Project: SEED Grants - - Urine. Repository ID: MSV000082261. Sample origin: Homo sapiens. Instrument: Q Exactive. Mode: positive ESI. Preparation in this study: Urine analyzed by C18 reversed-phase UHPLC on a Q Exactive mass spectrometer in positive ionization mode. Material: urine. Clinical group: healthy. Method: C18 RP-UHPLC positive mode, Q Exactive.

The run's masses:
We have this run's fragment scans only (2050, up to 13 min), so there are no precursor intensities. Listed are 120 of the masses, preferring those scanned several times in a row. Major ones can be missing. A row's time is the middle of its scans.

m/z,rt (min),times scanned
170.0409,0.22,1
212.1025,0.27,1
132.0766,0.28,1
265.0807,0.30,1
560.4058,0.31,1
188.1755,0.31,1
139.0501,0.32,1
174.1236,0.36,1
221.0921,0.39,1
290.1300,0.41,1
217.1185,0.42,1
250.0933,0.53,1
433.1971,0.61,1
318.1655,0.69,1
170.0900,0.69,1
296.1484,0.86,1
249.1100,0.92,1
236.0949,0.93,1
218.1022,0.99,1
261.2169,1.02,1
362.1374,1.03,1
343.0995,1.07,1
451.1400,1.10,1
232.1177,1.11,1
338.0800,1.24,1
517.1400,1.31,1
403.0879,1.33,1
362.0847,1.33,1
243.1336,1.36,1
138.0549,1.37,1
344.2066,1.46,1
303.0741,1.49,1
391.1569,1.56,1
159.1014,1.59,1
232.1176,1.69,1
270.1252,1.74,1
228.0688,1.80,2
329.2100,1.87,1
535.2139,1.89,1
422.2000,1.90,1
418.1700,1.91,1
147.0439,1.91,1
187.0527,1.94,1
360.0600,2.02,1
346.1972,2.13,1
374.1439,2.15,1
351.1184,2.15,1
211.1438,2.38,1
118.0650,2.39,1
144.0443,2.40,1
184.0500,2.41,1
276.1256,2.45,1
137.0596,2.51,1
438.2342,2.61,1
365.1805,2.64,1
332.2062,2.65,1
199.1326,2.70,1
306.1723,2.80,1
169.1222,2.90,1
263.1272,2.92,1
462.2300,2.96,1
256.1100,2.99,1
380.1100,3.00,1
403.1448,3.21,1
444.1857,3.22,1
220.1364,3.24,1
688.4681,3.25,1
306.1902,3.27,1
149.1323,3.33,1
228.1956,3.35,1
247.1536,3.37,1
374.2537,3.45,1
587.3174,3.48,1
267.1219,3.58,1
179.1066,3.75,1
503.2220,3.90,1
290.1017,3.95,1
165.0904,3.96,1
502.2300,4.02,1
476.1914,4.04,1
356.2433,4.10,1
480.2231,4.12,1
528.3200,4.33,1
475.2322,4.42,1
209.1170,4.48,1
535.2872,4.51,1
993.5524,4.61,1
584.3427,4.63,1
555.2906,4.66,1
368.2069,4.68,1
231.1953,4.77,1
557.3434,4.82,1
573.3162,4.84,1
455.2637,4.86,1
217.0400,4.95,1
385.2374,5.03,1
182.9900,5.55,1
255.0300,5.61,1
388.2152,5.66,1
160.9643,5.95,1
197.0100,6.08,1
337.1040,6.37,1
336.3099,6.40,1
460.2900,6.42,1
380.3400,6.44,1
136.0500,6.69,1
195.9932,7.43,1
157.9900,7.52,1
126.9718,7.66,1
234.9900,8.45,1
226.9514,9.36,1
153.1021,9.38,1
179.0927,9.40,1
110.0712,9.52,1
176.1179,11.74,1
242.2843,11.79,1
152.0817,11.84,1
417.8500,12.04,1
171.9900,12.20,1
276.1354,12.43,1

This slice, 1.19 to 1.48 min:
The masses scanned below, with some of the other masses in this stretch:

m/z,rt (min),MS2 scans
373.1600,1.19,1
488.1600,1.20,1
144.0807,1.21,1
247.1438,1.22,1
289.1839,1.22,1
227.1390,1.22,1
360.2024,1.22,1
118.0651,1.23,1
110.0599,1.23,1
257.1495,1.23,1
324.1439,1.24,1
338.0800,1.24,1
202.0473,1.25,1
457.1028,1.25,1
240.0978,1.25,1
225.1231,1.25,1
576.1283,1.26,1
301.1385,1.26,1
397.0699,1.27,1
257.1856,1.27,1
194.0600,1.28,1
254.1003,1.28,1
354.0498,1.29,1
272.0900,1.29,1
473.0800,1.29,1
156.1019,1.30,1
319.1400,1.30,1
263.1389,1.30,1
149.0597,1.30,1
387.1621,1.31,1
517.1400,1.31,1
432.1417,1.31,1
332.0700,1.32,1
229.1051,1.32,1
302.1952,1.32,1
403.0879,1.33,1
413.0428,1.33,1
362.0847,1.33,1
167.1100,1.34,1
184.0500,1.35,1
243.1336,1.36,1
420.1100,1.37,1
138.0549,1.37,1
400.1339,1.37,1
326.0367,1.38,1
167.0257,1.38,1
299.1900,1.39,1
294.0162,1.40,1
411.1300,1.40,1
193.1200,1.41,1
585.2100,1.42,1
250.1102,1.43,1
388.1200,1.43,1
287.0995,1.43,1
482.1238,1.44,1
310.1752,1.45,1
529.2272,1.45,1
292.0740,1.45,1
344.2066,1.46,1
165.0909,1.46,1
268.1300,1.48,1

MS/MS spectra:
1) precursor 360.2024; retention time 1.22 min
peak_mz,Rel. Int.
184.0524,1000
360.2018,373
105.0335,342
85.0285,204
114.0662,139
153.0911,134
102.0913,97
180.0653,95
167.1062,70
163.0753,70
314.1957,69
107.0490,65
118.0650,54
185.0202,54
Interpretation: Best ion formula, uncertain: C17H30NO7+. A better scan would help confirm this. Confidence 0.87.

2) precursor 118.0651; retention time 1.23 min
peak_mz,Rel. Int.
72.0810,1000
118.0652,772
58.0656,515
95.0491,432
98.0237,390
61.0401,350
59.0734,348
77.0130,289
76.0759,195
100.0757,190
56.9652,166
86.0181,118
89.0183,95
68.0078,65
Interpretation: Best ion formula, uncertain: C8H8N+.

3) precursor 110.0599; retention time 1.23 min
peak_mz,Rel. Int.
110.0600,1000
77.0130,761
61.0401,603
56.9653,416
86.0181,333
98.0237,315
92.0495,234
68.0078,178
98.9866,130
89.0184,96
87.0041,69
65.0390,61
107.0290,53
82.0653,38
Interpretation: Best ion formula, uncertain: C6H8NO+. Some main peaks are unassigned, so the spectrum may be mixed.

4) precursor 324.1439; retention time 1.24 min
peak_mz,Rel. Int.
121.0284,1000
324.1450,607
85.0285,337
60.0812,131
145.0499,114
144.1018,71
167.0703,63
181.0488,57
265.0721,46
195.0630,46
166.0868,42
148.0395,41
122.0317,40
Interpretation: Fragments: 121.0284 C7H5O2+, 85.0285 C4H5O2+. Composition C16H22NO6+; not identified further. Confidence 0.99.

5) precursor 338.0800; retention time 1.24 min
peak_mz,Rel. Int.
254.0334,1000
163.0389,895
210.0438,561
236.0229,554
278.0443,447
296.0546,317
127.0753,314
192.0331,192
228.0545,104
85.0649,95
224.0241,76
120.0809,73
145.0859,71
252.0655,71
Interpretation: Fragments with one fitting formula: 145.0859 C7H13O3+, 127.0753 C7H11O2+, 120.0809 C8H10N+, 85.0649 C5H9O+.

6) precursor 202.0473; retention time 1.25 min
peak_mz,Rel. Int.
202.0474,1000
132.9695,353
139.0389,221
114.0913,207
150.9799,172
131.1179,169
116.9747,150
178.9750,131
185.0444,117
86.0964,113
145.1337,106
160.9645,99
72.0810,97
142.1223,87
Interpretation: Best ion formula, uncertain: C9H9NNaO3+. This ion alone may not settle the call. Some main peaks are unassigned, so the spectrum may be mixed.

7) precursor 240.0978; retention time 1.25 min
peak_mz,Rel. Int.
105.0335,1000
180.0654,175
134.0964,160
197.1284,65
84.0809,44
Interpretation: Composition C10H14N3O4+; not identified further. A better scan would help confirm this. Confidence 0.96.

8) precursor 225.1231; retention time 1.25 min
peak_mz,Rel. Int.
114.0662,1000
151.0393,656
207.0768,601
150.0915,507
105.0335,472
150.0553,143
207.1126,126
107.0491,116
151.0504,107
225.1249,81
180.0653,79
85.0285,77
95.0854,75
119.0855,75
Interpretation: Assigned ions: 151.0393 C8H7O3+, 150.0915 C9H12NO+, 150.0553 C8H8NO2+, 105.0335 C7H5O+. C11H17N2O3+; most likely C11H16N2O3 as [M+H]+. No structure assigned. Confidence 0.72.
Candidates for C11H16N2O3 [M+H]+, with the chance of each:
- Butalbital, C=CCC1(CC(C)C)C(=O)NC(=O)NC1=O (12%)
- Vinbarbital, CCC=C(C)C1(CC)C(=O)NC(=O)NC1=O (9%)
- Talbutal, C=CCC1(C(C)CC)C(=O)NC(=O)NC1=O (3%)
- none of these (76%)

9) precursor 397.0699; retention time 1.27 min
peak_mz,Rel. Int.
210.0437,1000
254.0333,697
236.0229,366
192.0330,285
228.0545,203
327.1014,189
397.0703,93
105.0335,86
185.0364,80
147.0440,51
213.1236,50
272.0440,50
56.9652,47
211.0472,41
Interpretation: Formula candidates: C16H17N2O8S+, score 0.65. If right, neutral C16H16N2O8S, [M+H]+. Under C16H17N2O8S+: peaks explained: 254.0333 C7H12NO7S+, 236.0229 C7H10NO6S+, 210.0437 C6H12NO5S+.

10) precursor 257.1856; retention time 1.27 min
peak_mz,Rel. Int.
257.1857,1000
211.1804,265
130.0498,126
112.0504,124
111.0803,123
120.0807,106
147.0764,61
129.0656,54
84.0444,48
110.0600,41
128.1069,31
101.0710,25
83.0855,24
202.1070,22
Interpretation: C13H25N2O3+; most likely C13H24N2O3 as [M+H]+. No structure assigned. Confidence 0.76.
Candidates for C13H24N2O3 [M+H]+, with the chance of each:
- 2-amino-6-(cyclohexanecarbonylamino)hexanoic acid, NC(CCCCNC(=O)C1CCCCC1)C(=O)O (15%)
- CCCCC=CC(=O)NC(CCCCN)C(=O)O (in silico) (10%)
- none of these (75%)

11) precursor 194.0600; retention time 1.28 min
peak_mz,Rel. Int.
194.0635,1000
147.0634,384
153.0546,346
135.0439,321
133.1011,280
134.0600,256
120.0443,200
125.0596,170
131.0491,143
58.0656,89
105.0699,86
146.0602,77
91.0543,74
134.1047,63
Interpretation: Fragments with one fitting formula: 58.0656 C3H8N+.

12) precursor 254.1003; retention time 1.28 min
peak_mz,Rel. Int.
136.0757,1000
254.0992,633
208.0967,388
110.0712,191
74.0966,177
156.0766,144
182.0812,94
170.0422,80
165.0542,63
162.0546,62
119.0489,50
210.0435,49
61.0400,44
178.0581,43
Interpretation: Best ion formula, uncertain: C10H17NNaO5+. This ion alone may not settle the call. Confidence 0.67.

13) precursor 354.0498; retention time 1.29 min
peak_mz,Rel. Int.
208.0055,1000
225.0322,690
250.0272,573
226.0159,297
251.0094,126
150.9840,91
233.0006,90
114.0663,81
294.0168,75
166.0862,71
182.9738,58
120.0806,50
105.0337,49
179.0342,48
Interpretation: Unknown.

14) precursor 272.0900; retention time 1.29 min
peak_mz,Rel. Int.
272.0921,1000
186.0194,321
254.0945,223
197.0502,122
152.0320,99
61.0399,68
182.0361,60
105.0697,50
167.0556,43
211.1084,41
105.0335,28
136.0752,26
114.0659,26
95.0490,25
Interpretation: Fragments with one fitting formula: 114.0659 C4H8N3O+, 105.0697 C8H9+.

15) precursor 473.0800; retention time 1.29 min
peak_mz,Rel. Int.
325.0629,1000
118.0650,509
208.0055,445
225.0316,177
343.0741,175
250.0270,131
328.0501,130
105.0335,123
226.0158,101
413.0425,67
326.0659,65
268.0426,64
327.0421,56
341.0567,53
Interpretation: Formula candidates: C25H17N2O6S+, score 0.11. Fragments with one fitting formula: 118.0650 C8H8N+.

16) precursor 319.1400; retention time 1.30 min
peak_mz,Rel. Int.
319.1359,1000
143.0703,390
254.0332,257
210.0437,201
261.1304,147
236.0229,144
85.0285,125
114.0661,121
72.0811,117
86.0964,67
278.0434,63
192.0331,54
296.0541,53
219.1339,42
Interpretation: Fragments with one fitting formula: 143.0703 C7H11O3+, 114.0661 C4H8N3O+, 86.0964 C5H12N+, 85.0285 C4H5O2+, 72.0811 C4H10N+. Commonly read as 86.0964 (leucine or isoleucine immonium), though other structures fit.

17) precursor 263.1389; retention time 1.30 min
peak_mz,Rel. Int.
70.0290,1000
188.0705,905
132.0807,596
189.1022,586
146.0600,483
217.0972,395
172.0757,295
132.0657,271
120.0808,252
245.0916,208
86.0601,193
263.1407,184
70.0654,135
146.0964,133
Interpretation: Composition C14H19N2O3+; not identified further. Confidence 1.00.

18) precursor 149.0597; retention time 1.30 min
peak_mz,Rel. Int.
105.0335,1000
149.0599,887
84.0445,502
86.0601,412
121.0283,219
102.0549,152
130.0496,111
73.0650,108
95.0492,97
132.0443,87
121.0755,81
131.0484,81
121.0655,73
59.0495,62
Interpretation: Assigned ions: 131.0484 C9H7O+, 121.0283 C7H5O2+, 105.0335 C7H5O+, 95.0492 C6H7O+. C9H9O2+; most likely C9H8O2 as [M+H]+. No structure assigned.

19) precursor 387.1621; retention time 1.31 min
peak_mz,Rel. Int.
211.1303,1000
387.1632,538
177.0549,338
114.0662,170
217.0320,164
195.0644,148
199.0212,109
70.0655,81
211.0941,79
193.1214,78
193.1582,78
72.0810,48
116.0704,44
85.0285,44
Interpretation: Best ion formula, uncertain: C16H28NaO9+. Confidence 0.77.

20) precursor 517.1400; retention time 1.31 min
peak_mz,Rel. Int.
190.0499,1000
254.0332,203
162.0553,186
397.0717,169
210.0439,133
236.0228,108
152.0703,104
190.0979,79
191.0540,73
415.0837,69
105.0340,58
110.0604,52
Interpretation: Formula candidates: C17H30N2O14P+, score 0.13. Fragments with one fitting formula: 110.0604 C6H8NO+.

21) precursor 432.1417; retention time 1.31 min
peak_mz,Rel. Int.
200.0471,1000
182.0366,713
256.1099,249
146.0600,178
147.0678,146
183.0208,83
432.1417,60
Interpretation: Best ion formula, uncertain: C19H27ClNO8+. Confidence 0.80.

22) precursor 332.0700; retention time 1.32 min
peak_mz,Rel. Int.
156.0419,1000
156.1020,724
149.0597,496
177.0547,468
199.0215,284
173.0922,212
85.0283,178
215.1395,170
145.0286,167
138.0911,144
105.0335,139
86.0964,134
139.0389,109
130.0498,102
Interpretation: Formula candidates: C15H14N3O4S+, score 0.62. If right, neutral C15H13N3O4S, [M+H]+. Under C15H14N3O4S+: fragments: 199.0215 C12H7OS+, 177.0547 C10H9O3+, 149.0597 C9H9O2+, 145.0286 C9H5O2+, 105.0335 C7H5O+, 85.0283 C4H5O2+.

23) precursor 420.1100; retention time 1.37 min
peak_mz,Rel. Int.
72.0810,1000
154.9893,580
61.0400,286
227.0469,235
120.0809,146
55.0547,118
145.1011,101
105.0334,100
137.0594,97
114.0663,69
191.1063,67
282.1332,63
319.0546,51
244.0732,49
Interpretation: Fragments with one fitting formula: 145.1011 C11H13+, 120.0809 C8H10N+, 72.0810 C4H10N+, 55.0547 C4H7+.

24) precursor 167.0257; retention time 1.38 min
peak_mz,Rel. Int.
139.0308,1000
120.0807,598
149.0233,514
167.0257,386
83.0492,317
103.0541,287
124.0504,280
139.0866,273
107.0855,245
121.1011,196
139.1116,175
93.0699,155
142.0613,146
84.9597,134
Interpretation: Precursor loses CO to 139.0308. Fragments with one fitting formula: 103.0541 C8H7+.

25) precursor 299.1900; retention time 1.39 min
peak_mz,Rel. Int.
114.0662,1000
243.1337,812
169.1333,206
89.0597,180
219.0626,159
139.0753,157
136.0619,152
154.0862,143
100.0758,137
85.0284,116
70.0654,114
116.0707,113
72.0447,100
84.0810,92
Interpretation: Fragments with one fitting formula: 114.0662 C4H8N3O+, 100.0758 C5H10NO+, 89.0597 C4H9O2+, 85.0284 C4H5O2+, 70.0654 C4H8N+. Commonly read as 89.0597 (polyethylene glycol unit), though other structures fit.

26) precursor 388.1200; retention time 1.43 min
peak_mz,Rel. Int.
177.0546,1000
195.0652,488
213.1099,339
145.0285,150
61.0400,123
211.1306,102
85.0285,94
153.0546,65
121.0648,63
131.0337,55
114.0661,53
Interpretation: Fragments with one fitting formula: 153.0546 C8H9O3+, 121.0648 C8H9O+, 114.0661 C4H8N3O+, 85.0285 C4H5O2+.

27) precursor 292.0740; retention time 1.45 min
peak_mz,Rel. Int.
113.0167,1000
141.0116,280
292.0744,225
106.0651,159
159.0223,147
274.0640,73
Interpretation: Likely Nc1nc(CC(=O)Nc2ccc(CC(=O)O)cc2)cs1 (C13H13N3O3S, [M+H]+). Confidence 0.80.
Candidates for C13H13N3O3S [M+H]+, with the chance of each:
- Nc1nc(CC(=O)Nc2ccc(CC(=O)O)cc2)cs1 (80%)
- none of these (20%)

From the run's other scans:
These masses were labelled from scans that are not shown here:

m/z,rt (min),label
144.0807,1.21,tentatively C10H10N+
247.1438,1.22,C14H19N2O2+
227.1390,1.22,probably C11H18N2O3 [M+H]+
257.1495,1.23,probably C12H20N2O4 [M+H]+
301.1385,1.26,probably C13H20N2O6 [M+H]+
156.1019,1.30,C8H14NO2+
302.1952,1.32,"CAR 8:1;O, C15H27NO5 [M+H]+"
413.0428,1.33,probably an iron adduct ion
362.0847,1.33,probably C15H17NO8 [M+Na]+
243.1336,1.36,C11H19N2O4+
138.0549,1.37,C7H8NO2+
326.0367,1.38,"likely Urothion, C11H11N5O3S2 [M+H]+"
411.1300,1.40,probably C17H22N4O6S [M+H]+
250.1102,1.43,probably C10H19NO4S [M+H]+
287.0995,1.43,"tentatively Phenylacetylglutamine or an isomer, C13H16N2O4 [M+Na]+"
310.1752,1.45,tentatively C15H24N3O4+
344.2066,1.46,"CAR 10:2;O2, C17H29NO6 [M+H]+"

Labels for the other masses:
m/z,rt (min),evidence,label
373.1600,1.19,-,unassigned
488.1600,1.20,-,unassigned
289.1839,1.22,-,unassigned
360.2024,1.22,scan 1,tentatively C17H30NO7+
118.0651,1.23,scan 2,tentatively C8H8N+
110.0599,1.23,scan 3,tentatively C6H8NO+ (the spectrum may be mixed)
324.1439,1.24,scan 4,C16H22NO6+
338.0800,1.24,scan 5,unassigned
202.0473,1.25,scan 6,tentatively C9H9NNaO3+ (the spectrum may be mixed)
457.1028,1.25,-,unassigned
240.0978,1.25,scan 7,probably C10H14N3O4+
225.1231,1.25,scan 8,probably C11H16N2O3 [M+H]+
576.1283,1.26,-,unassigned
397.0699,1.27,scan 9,unassigned
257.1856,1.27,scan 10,probably C13H24N2O3 [M+H]+
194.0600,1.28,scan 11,unassigned
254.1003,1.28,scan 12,tentatively C10H17NNaO5+
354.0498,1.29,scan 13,unassigned
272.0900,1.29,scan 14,unassigned
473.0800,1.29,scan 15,unassigned
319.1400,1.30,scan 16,unassigned
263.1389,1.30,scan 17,C14H19N2O3+
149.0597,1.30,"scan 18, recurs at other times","probably C9H8O2 [M+H]+ (perhaps background, or a peak's tail)"
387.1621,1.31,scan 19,tentatively C16H28NaO9+
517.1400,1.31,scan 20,unassigned
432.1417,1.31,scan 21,tentatively C19H27ClNO8+
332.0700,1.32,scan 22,unassigned
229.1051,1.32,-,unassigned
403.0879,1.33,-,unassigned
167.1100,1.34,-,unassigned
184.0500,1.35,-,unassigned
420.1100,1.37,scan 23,unassigned
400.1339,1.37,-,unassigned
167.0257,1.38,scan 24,unassigned
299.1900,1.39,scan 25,unassigned
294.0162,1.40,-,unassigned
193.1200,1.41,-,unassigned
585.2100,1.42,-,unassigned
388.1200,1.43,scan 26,unassigned
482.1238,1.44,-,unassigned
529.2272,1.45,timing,probably [2M+H]+ of the molecule that gives 287.0995 (tentatively Phenylacetylglutamine or an isomer)
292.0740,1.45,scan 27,"likely Nc1nc(CC(=O)Nc2ccc(CC(=O)O)cc2)cs1, C13H13N3O3S [M+H]+"
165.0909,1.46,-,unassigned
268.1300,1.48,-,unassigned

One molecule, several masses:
- At 1.43 min, 2 masses probably come from one molecule, tentatively Phenylacetylglutamine or an isomer (C13H16N2O4): 287.0995 [M+Na]+ and 529.2272 [2M+H]+.